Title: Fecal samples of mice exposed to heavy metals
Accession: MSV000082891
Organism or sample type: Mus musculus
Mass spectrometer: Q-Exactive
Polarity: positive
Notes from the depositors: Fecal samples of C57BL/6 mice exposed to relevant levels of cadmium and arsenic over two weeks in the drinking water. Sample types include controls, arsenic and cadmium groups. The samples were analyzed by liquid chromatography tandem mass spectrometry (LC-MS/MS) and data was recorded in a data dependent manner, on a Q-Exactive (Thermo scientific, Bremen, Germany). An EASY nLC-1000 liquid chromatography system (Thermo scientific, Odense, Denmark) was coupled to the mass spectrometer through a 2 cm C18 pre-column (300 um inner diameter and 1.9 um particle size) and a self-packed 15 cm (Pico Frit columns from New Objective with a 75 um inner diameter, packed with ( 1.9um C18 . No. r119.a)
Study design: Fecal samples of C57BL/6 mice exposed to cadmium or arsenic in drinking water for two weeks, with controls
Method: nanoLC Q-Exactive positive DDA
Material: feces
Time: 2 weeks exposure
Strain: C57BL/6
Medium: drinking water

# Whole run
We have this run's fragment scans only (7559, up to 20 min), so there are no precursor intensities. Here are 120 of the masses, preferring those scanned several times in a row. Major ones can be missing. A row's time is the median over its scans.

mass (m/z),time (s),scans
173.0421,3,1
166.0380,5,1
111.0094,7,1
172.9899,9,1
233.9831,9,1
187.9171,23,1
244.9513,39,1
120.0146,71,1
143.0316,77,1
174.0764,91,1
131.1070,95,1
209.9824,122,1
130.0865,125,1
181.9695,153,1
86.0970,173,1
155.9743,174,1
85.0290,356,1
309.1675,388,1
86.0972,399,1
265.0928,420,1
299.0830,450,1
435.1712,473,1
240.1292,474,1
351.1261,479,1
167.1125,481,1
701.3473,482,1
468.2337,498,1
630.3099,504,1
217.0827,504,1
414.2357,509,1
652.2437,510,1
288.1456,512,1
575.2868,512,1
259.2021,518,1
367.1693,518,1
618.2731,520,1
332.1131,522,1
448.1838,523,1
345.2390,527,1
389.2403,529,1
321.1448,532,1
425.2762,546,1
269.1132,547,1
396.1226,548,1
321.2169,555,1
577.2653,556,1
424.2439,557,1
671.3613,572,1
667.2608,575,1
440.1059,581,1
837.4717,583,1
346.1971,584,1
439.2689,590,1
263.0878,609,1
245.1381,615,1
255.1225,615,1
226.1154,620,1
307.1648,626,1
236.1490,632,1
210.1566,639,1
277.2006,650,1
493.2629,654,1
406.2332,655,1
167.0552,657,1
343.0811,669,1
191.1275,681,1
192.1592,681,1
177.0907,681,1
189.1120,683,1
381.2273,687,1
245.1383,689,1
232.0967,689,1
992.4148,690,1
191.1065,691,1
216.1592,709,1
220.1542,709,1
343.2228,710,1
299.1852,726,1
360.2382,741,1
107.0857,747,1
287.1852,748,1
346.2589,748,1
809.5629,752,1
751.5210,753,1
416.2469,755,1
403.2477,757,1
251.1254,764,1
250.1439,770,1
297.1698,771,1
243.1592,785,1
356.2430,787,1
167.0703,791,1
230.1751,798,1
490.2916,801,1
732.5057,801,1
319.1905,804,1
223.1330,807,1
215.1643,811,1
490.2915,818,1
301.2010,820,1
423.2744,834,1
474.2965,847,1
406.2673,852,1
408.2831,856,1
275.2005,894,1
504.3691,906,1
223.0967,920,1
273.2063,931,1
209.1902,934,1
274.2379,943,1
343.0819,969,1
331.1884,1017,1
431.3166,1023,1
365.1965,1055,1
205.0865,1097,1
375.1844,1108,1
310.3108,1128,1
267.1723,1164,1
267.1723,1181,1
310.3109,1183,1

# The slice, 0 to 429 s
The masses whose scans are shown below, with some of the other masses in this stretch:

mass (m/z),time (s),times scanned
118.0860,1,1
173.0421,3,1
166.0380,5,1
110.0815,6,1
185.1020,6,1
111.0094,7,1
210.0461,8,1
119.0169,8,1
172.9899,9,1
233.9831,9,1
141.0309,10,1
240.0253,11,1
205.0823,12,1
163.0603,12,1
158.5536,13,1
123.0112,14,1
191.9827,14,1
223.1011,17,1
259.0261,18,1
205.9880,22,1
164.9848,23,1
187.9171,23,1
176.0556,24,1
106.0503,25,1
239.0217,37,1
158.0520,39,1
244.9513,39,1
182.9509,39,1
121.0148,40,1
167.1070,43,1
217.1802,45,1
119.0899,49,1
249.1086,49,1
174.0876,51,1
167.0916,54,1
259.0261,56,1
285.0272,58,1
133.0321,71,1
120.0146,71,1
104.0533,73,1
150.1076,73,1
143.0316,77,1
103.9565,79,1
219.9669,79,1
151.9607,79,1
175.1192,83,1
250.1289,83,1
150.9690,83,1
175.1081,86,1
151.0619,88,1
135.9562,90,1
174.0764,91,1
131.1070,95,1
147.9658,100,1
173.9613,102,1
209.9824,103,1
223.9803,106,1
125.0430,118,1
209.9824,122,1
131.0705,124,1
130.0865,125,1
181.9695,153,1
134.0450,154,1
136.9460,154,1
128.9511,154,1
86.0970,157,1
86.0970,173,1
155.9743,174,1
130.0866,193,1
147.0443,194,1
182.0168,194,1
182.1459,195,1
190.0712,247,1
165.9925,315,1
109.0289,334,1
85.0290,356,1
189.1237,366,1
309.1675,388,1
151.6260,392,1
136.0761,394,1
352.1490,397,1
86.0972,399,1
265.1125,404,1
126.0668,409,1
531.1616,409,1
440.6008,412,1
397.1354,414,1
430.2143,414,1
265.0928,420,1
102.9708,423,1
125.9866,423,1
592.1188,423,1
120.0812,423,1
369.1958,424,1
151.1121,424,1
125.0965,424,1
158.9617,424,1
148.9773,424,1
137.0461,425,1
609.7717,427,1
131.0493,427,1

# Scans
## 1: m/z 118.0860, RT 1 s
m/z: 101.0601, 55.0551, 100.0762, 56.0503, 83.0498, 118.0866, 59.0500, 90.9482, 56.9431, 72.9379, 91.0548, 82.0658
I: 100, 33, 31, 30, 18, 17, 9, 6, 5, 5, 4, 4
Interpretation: Level 3: C5H11NO2 | [M+H]+ | 5-aminopentanoate or isomer | NCCCCC(=O)O The spectrum does not separate it from 3-Amino-2,2-dimethylpropanoic acid (CC(C)(CN)C(=O)O).
Annotated peaks:
118.0866 = C5H12NO2+ (precursor)
101.0601 = C5H9O2+ (loss of NH3)
100.0762 = C5H10NO+ (loss of H2O)
83.0498 = C5H7O+ (loss of H2O + NH3)
82.0658 = C5H8N+ (loss of 2 H2O)
59.0500 = C3H7O+ (loss of C2H5NO)
56.0503 = C3H6N+ (loss of C2H6O2)
55.0551 = C4H7+ (loss of CH5NO2)

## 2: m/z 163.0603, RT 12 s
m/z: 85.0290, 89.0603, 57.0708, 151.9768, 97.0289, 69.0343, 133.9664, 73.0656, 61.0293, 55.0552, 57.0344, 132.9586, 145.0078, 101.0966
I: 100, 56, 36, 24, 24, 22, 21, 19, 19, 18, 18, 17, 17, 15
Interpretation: Ion formula C6H11O5+; adduct and structure open.
Annotated peaks:
97.0289 = C5H5O2+
89.0603 = C4H9O2+ (loss of C2H2O3)
85.0290 = C4H5O2+ (loss of C2H6O3)
73.0656 = C4H9O+ (loss of C2H2O4)
69.0343 = C4H5O+ (loss of C2H6O4)
61.0293 = C2H5O2+
57.0708 = C4H9+
57.0344 = C3H5O+
55.0552 = C4H7+

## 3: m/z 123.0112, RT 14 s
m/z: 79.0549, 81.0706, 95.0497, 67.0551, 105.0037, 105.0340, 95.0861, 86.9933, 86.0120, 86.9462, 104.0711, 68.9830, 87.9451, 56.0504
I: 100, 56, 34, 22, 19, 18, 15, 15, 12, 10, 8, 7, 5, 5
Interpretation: Ion formula probably C3H7O3S+. Some main peaks are unassigned, so the spectrum may be mixed.

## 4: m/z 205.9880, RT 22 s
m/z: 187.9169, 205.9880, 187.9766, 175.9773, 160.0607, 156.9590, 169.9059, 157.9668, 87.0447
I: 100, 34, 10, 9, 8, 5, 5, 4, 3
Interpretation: Reads as inorganic or metal-containing ion.

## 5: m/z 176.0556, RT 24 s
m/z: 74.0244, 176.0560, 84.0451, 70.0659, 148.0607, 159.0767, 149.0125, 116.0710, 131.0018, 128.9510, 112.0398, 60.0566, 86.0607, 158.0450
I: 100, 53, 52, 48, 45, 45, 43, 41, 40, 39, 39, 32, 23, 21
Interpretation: Ion formula C6H10NO5+; adduct and structure open.
Annotated peaks:
176.0560 = C6H10NO5+ (precursor)
158.0450 = C6H8NO4+ (loss of H2O)
148.0607 = C5H10NO4+ (loss of CO)
112.0398 = C5H6NO2+ (loss of CH2O2 + H2O)
86.0607 = C4H8NO+ (loss of C2H2O4)
84.0451 = C4H6NO+ (loss of C2H4O4)
74.0244 = C2H4NO2+
70.0659 = C4H8N+

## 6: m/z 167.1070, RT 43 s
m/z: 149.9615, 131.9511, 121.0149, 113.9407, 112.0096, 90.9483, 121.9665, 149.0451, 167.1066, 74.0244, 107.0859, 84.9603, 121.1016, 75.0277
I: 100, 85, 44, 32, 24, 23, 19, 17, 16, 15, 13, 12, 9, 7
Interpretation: C10H15O2+; most likely C10H14O2 as [M+H]+. No structure assigned. Some main peaks are unassigned, so the spectrum may be mixed.

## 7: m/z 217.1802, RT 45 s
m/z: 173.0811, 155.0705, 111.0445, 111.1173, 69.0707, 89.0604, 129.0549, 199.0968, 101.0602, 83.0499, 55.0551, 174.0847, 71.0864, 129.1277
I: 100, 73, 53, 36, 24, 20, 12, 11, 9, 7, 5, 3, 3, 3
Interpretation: C12H25O3+; most likely C12H24O3 as [M+H]+. No structure assigned.

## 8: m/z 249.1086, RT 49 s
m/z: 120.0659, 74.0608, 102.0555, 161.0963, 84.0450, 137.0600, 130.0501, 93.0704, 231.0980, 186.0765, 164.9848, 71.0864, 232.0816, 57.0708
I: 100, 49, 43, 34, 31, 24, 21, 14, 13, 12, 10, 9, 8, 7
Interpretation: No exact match. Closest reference: gamma-Glu-Thr-Gly, CC(O)C(NC(=O)CCC(N)C(=O)O)C(=O)NCC(=O)O ([M+H]+ 306.1296), shifted by -57.0215 (-C2H3NO). That gives C9H16N2O6 ([M+H]+). The formula is firmer than the structure.
Annotated peaks:
232.0816 = C9H14NO6+ (loss of NH3)
231.0980 = C9H15N2O5+ (loss of H2O)
186.0765 = C8H12NO4+ (loss of CH5NO2)
130.0501 = C5H8NO3+
120.0659 = C4H10NO3+
102.0555 = C4H8NO2+
84.0450 = C4H6NO+
74.0608 = C3H8NO+

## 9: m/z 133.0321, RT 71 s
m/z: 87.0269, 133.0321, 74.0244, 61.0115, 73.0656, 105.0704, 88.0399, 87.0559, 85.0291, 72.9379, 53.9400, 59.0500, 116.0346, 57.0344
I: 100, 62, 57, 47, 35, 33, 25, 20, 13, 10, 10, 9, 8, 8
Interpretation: Ion formula C5H9O2S+; adduct and structure open. This ion alone may not settle the call.
Annotated peaks:
133.0321 = C5H9O2S+ (precursor)
87.0269 = C4H7S+ (loss of CH2O2)
85.0291 = C4H5O2+ (loss of CH4S)
73.0656 = C4H9O+ (loss of COS)
61.0115 = C2H5S+ (loss of C3H4O2)
59.0500 = C3H7O+ (loss of C2H2OS)
57.0344 = C3H5O+ (loss of C2H4OS)

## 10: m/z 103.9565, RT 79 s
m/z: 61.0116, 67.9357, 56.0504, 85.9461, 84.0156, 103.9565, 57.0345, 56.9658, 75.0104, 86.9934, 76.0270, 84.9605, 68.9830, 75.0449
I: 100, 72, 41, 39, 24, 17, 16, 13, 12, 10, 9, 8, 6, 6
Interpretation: Likely chromium adduct ion: CrH4O3+.

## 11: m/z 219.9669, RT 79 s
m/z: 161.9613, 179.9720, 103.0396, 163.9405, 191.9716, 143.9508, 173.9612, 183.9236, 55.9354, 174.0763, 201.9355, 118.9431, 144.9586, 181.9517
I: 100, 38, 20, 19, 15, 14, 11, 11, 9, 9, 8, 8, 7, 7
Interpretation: Reads as inorganic or metal-containing ion.

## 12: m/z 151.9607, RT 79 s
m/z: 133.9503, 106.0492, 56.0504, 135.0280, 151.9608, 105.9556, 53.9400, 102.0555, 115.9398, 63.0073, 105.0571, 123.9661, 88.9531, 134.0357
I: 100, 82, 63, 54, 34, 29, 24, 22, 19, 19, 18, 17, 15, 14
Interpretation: Precursor loses H2O to 133.9503, CO to 123.9661, 2 H2O to 115.9398, CH2O2 to 105.9556.

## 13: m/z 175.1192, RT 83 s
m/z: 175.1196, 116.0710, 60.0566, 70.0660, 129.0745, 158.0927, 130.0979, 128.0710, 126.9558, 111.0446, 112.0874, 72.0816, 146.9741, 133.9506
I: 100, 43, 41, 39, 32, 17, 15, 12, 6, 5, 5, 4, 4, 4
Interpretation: C6H15N4O2+; most likely C6H14N4O2 as [M+H]+. No structure assigned.
Annotated peaks:
175.1196 = C6H15N4O2+ (precursor)
158.0927 = C6H12N3O2+ (loss of NH3)
130.0979 = C5H12N3O+ (loss of CH3NO)
116.0710 = C5H10NO2+ (loss of CH5N3)
112.0874 = C5H10N3+ (loss of CH5NO2)
72.0816 = C4H10N+
70.0660 = C4H8N+
Chance of each structure for C6H14N4O2 [M+H]+:
49% Arginine, NC(N)=NCCCC(N)C(=O)O
51% other

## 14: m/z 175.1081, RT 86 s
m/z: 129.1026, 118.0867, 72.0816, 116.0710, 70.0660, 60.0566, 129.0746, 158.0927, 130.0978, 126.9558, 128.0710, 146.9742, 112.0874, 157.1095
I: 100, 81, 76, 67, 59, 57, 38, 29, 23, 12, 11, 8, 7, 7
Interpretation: C7H15N2O3+; most likely C7H14N2O3 as [M+H]+. No structure assigned.
Annotated peaks:
129.1026 = C6H13N2O+ (loss of CH2O2)
128.0710 = C6H10NO2+ (loss of CH5NO)
118.0867 = C5H12NO2+ (loss of C2H3NO)
116.0710 = C5H10NO2+ (loss of C2H5NO)
72.0816 = C4H10N+
70.0660 = C4H8N+
Chance of each structure for C7H14N2O3 [M+H]+:
49% Gly-Val, CC(C)C(NC(=O)CN)C(=O)O
51% other

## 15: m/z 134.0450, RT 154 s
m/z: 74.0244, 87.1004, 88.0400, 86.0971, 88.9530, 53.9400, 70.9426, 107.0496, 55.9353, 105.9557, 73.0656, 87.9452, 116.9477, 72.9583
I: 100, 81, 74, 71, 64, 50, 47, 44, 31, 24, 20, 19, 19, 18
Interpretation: Tentatively Aspartic acid, NC(CC(=O)O)C(=O)O (C4H7NO4, [M+H]+). Some main peaks are unassigned, so the spectrum may be mixed.

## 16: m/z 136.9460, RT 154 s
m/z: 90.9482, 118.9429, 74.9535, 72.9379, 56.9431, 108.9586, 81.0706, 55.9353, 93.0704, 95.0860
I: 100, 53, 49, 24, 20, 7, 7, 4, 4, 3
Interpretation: Reads as inorganic or metal-containing ion.

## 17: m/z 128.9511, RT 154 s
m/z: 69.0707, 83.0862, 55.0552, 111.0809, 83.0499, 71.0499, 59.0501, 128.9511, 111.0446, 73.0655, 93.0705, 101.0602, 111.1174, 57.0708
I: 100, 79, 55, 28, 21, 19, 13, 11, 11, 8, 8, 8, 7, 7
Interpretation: Ion formula probably C2H3Cl2O2+. The call may need more than this one scan. Some main peaks are unassigned, so the spectrum may be mixed.

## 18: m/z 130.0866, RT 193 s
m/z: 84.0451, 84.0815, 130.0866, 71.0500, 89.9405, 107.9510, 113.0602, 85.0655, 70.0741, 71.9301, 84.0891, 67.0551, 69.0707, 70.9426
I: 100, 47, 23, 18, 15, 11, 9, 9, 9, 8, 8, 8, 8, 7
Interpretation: Ion formula C6H12NO2+; adduct and structure open.
Annotated peaks:
130.0866 = C6H12NO2+ (precursor)
113.0602 = C6H9O2+ (loss of NH3)
85.0655 = C5H9O+ (loss of CH3NO)
84.0815 = C5H10N+ (loss of CH2O2)
84.0451 = C4H6NO+ (loss of C2H6O)
71.0500 = C4H7O+ (loss of C2H5NO)
69.0707 = C5H9+ (loss of CH3NO2)
67.0551 = C5H7+ (loss of CH5NO2)

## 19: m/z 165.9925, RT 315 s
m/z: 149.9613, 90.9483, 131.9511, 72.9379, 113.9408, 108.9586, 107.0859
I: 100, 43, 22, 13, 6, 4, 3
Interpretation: Reads as inorganic or metal-containing ion.

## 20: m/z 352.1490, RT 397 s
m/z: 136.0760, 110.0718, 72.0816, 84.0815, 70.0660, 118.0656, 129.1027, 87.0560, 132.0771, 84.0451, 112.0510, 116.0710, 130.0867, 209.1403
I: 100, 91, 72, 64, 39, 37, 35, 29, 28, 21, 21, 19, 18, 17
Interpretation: By mass alone: 118.0656 C8H8N+, 116.0710 C5H10NO2+, 87.0560 C3H7N2O+, 84.0815 C5H10N+, 84.0451 C4H6NO+, 72.0816 C4H10N+, 70.0660 C4H8N+. Possible markers: 84.0815 (lysine or pipecolate immonium), 84.0451 (glutamate or glutamine fragment), 70.0660 (proline immonium).

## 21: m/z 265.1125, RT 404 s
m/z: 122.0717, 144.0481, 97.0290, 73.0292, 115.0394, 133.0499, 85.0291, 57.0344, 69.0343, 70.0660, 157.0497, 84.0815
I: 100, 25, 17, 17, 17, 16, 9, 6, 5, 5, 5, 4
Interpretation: Ion formula C12H17N4OS+; adduct and structure open. Class: Diazines.
Annotated peaks:
144.0481 = C6H10NOS+
122.0717 = C6H8N3+
84.0815 = C5H10N+
70.0660 = C4H8N+
69.0343 = C4H5O+
57.0344 = C3H5O+

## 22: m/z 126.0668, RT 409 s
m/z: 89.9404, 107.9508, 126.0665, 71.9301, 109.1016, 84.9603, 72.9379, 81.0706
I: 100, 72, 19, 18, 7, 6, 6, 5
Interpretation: Ion formula probably C5H8N3O+. Some main peaks are unassigned, so the spectrum may be mixed.

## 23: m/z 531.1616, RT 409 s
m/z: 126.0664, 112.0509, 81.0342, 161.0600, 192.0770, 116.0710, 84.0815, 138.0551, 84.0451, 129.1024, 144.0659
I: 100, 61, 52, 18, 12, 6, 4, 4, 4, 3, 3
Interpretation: By mass alone: 126.0664 C5H8N3O+, 116.0710 C5H10NO2+, 81.0342 C5H5O+.

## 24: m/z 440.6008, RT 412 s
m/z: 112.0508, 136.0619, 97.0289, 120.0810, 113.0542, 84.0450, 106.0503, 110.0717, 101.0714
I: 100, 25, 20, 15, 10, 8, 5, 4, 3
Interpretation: By mass alone: 120.0810 C8H10N+, 112.0508 C4H6N3O+, 84.0450 C4H6NO+. Possible markers: 120.0810 (phenylalanine immonium).

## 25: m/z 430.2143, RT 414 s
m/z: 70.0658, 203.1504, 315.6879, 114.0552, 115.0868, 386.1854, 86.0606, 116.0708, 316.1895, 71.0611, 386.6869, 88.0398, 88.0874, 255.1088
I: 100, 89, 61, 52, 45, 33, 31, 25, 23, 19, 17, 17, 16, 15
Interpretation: By mass alone: 116.0708 C5H10NO2+, 115.0868 C5H11N2O+, 114.0552 C5H8NO2+, 88.0874 C3H10N3+, 88.0398 C3H6NO2+, 86.0606 C4H8NO+, 71.0611 C3H7N2+, 70.0658 C4H8N+. Possible markers: 70.0658 (proline immonium).

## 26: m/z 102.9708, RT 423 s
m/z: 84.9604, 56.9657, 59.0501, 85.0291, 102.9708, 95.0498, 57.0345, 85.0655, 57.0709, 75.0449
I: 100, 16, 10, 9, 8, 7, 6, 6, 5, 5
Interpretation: Precursor loses H2O to 84.9604, CH2O2 to 56.9657.

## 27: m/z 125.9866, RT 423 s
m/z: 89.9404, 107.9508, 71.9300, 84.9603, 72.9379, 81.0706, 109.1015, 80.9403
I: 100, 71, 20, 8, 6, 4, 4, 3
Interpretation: Reads as inorganic or metal-containing ion.

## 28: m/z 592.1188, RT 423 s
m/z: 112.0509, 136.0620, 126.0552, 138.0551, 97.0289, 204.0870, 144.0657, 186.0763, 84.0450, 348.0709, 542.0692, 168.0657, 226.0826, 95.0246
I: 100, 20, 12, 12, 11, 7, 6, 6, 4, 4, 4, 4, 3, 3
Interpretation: Ion formula probably C20H24N7NaO11P+. This ion alone may not settle the call.
Annotated peaks:
126.0552 = C6H8NO2+
112.0509 = C4H6N3O+
97.0289 = C5H5O2+

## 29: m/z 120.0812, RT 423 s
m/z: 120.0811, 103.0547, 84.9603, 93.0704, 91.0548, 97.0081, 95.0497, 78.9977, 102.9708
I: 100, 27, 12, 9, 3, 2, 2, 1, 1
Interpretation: Ion formula C8H10N+; adduct and structure open. A better scan would help confirm this.
Annotated peaks:
120.0811 = C8H10N+ (precursor)
103.0547 = C8H7+ (loss of NH3)
93.0704 = C7H9+ (loss of HCN)
91.0548 = C7H7+ (loss of CH3N)

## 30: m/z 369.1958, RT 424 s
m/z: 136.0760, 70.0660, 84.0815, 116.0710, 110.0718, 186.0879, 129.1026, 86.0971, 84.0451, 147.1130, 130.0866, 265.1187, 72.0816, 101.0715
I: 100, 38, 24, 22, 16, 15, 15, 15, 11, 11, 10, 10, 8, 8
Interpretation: By mass alone: 147.1130 C6H15N2O2+, 116.0710 C5H10NO2+, 101.0715 C4H9N2O+, 86.0971 C5H12N+, 84.0815 C5H10N+, 84.0451 C4H6NO+, 72.0816 C4H10N+, 70.0660 C4H8N+. Possible markers: 84.0815 (lysine or pipecolate immonium), 70.0660 (proline immonium). Tentative formulas, best first: C17H29N4O3S+, score 0.17.

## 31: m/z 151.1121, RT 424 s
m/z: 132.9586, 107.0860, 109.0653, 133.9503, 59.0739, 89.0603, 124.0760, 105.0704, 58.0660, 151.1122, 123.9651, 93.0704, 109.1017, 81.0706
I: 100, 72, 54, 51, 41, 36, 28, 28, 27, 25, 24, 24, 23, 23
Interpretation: Ion formula C10H15O+; adduct and structure open.

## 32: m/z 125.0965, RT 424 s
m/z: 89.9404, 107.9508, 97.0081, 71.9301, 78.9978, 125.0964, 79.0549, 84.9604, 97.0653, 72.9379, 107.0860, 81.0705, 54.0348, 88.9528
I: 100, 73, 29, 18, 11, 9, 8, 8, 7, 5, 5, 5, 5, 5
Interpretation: Ion formula probably C8H13O+. This ion alone may not settle the call. Some main peaks are unassigned, so the spectrum may be mixed.

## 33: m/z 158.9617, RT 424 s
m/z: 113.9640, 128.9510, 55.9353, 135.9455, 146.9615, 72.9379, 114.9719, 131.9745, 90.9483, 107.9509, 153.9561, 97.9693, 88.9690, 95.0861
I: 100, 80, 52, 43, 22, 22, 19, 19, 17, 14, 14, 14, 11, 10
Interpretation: Reads as salt cluster ion.

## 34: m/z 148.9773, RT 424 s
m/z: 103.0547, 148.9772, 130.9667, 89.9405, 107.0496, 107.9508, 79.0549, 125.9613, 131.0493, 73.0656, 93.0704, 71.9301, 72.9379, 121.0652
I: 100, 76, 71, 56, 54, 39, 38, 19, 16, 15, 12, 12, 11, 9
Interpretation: Likely iron adduct ion: FeC2H7NO3+.

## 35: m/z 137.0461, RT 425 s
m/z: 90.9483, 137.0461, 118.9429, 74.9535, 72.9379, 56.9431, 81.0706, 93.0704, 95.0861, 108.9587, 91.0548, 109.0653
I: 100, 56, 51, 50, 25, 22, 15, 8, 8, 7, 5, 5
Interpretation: Ion formula probably C5H5N4O+. Some main peaks are unassigned, so the spectrum may be mixed.

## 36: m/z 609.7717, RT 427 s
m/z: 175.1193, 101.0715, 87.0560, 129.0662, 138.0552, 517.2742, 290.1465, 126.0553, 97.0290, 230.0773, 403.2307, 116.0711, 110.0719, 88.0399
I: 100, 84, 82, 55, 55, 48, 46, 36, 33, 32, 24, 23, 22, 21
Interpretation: By mass alone: 129.0662 C5H9N2O2+, 116.0711 C5H10NO2+, 101.0715 C4H9N2O+, 97.0290 C5H5O2+, 88.0399 C3H6NO2+, 87.0560 C3H7N2O+.

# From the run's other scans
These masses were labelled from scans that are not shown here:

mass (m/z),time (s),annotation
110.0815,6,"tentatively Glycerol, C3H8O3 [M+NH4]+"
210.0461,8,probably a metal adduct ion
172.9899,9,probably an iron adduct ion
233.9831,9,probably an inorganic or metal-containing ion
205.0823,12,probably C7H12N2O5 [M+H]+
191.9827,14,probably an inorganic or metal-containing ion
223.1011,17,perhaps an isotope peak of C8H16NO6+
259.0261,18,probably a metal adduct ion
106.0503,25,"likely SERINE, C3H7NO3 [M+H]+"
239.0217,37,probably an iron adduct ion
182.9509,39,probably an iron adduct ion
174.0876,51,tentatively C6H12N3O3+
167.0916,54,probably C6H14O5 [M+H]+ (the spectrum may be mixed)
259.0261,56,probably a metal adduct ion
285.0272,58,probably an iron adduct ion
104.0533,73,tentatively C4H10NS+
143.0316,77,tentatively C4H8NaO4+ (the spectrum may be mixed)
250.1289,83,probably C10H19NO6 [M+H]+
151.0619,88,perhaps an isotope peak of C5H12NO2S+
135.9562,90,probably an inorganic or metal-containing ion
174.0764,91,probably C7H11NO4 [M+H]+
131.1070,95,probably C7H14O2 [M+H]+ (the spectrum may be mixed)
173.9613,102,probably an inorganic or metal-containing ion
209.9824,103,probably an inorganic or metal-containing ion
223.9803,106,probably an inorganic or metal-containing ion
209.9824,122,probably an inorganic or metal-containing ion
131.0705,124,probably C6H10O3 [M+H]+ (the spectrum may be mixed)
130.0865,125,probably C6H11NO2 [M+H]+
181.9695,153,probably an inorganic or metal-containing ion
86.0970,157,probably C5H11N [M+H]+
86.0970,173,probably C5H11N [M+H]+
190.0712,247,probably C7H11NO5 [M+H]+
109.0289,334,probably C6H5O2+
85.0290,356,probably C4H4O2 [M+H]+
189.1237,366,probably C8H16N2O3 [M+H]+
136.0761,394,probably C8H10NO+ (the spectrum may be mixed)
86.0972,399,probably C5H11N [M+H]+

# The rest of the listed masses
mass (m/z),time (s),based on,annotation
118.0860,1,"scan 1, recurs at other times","tentatively 5-aminopentanoate or an isomer, C5H11NO2 [M+H]+ (perhaps background, or a peak's tail)"
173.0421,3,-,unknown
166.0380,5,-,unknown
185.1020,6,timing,probably [2M+H]+ of the molecule that gives 110.0815 (tentatively Glycerol)
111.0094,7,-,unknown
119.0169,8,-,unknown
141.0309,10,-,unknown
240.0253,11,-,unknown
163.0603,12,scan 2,C6H11O5+
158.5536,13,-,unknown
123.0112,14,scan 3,tentatively C3H7O3S+ (the spectrum may be mixed)
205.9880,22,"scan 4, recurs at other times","probably an inorganic or metal-containing ion (perhaps background, or a peak's tail)"
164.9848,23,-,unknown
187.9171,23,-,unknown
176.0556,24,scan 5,C6H10NO5+
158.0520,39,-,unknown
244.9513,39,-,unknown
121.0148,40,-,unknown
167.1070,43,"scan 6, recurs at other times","probably C10H14O2 [M+H]+ (the spectrum may be mixed) (perhaps background, or a peak's tail)"
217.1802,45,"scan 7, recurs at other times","probably C12H24O3 [M+H]+ (perhaps background, or a peak's tail)"
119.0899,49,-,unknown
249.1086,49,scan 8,probably C9H16N2O6 [M+H]+
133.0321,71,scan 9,probably C5H9O2S+
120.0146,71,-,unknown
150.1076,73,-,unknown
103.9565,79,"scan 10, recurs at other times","probably a chromium adduct ion (perhaps background, or a peak's tail)"
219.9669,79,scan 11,probably an inorganic or metal-containing ion
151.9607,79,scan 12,unknown
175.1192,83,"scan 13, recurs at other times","probably C6H14N4O2 [M+H]+ (perhaps background, or a peak's tail)"
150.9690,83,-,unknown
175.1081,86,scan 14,probably C7H14N2O3 [M+H]+
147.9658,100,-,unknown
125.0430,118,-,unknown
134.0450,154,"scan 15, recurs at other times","tentatively Aspartic acid, C4H7NO4 [M+H]+ (the spectrum may be mixed) (perhaps background, or a peak's tail)"
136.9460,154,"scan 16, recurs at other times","probably an inorganic or metal-containing ion (perhaps background, or a peak's tail)"
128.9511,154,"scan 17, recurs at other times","tentatively C2H3Cl2O2+ (the spectrum may be mixed) (perhaps background, or a peak's tail)"
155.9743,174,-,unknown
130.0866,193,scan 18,C6H12NO2+
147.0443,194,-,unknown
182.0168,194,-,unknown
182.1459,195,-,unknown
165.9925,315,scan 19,probably an inorganic or metal-containing ion
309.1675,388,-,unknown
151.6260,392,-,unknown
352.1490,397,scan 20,unknown
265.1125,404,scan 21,C12H17N4OS+
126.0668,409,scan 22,tentatively C5H8N3O+ (the spectrum may be mixed)
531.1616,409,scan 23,unknown
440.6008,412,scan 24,unknown
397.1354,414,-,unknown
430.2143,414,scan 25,unknown
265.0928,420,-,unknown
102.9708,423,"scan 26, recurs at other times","unknown (perhaps background, or a peak's tail)"
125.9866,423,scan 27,probably an inorganic or metal-containing ion
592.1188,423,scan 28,tentatively C20H24N7NaO11P+
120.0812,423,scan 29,probably C8H10N+
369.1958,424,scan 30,unknown
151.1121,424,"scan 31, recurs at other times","probably C10H15O+ (perhaps background, or a peak's tail)"
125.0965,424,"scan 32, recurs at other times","tentatively C8H13O+ (the spectrum may be mixed) (perhaps background, or a peak's tail)"
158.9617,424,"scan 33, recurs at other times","probably a salt cluster ion (perhaps background, or a peak's tail)"
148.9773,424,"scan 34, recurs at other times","probably an iron adduct ion (perhaps background, or a peak's tail)"
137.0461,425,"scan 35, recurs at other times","tentatively C5H5N4O+ (the spectrum may be mixed) (perhaps background, or a peak's tail)"
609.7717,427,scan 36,unknown
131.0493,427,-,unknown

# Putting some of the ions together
- At 6 s, 2 masses probably come from one molecule, tentatively Glycerol (C3H8O3): 110.0815 [M+NH4]+ and 185.1020 [2M+H]+.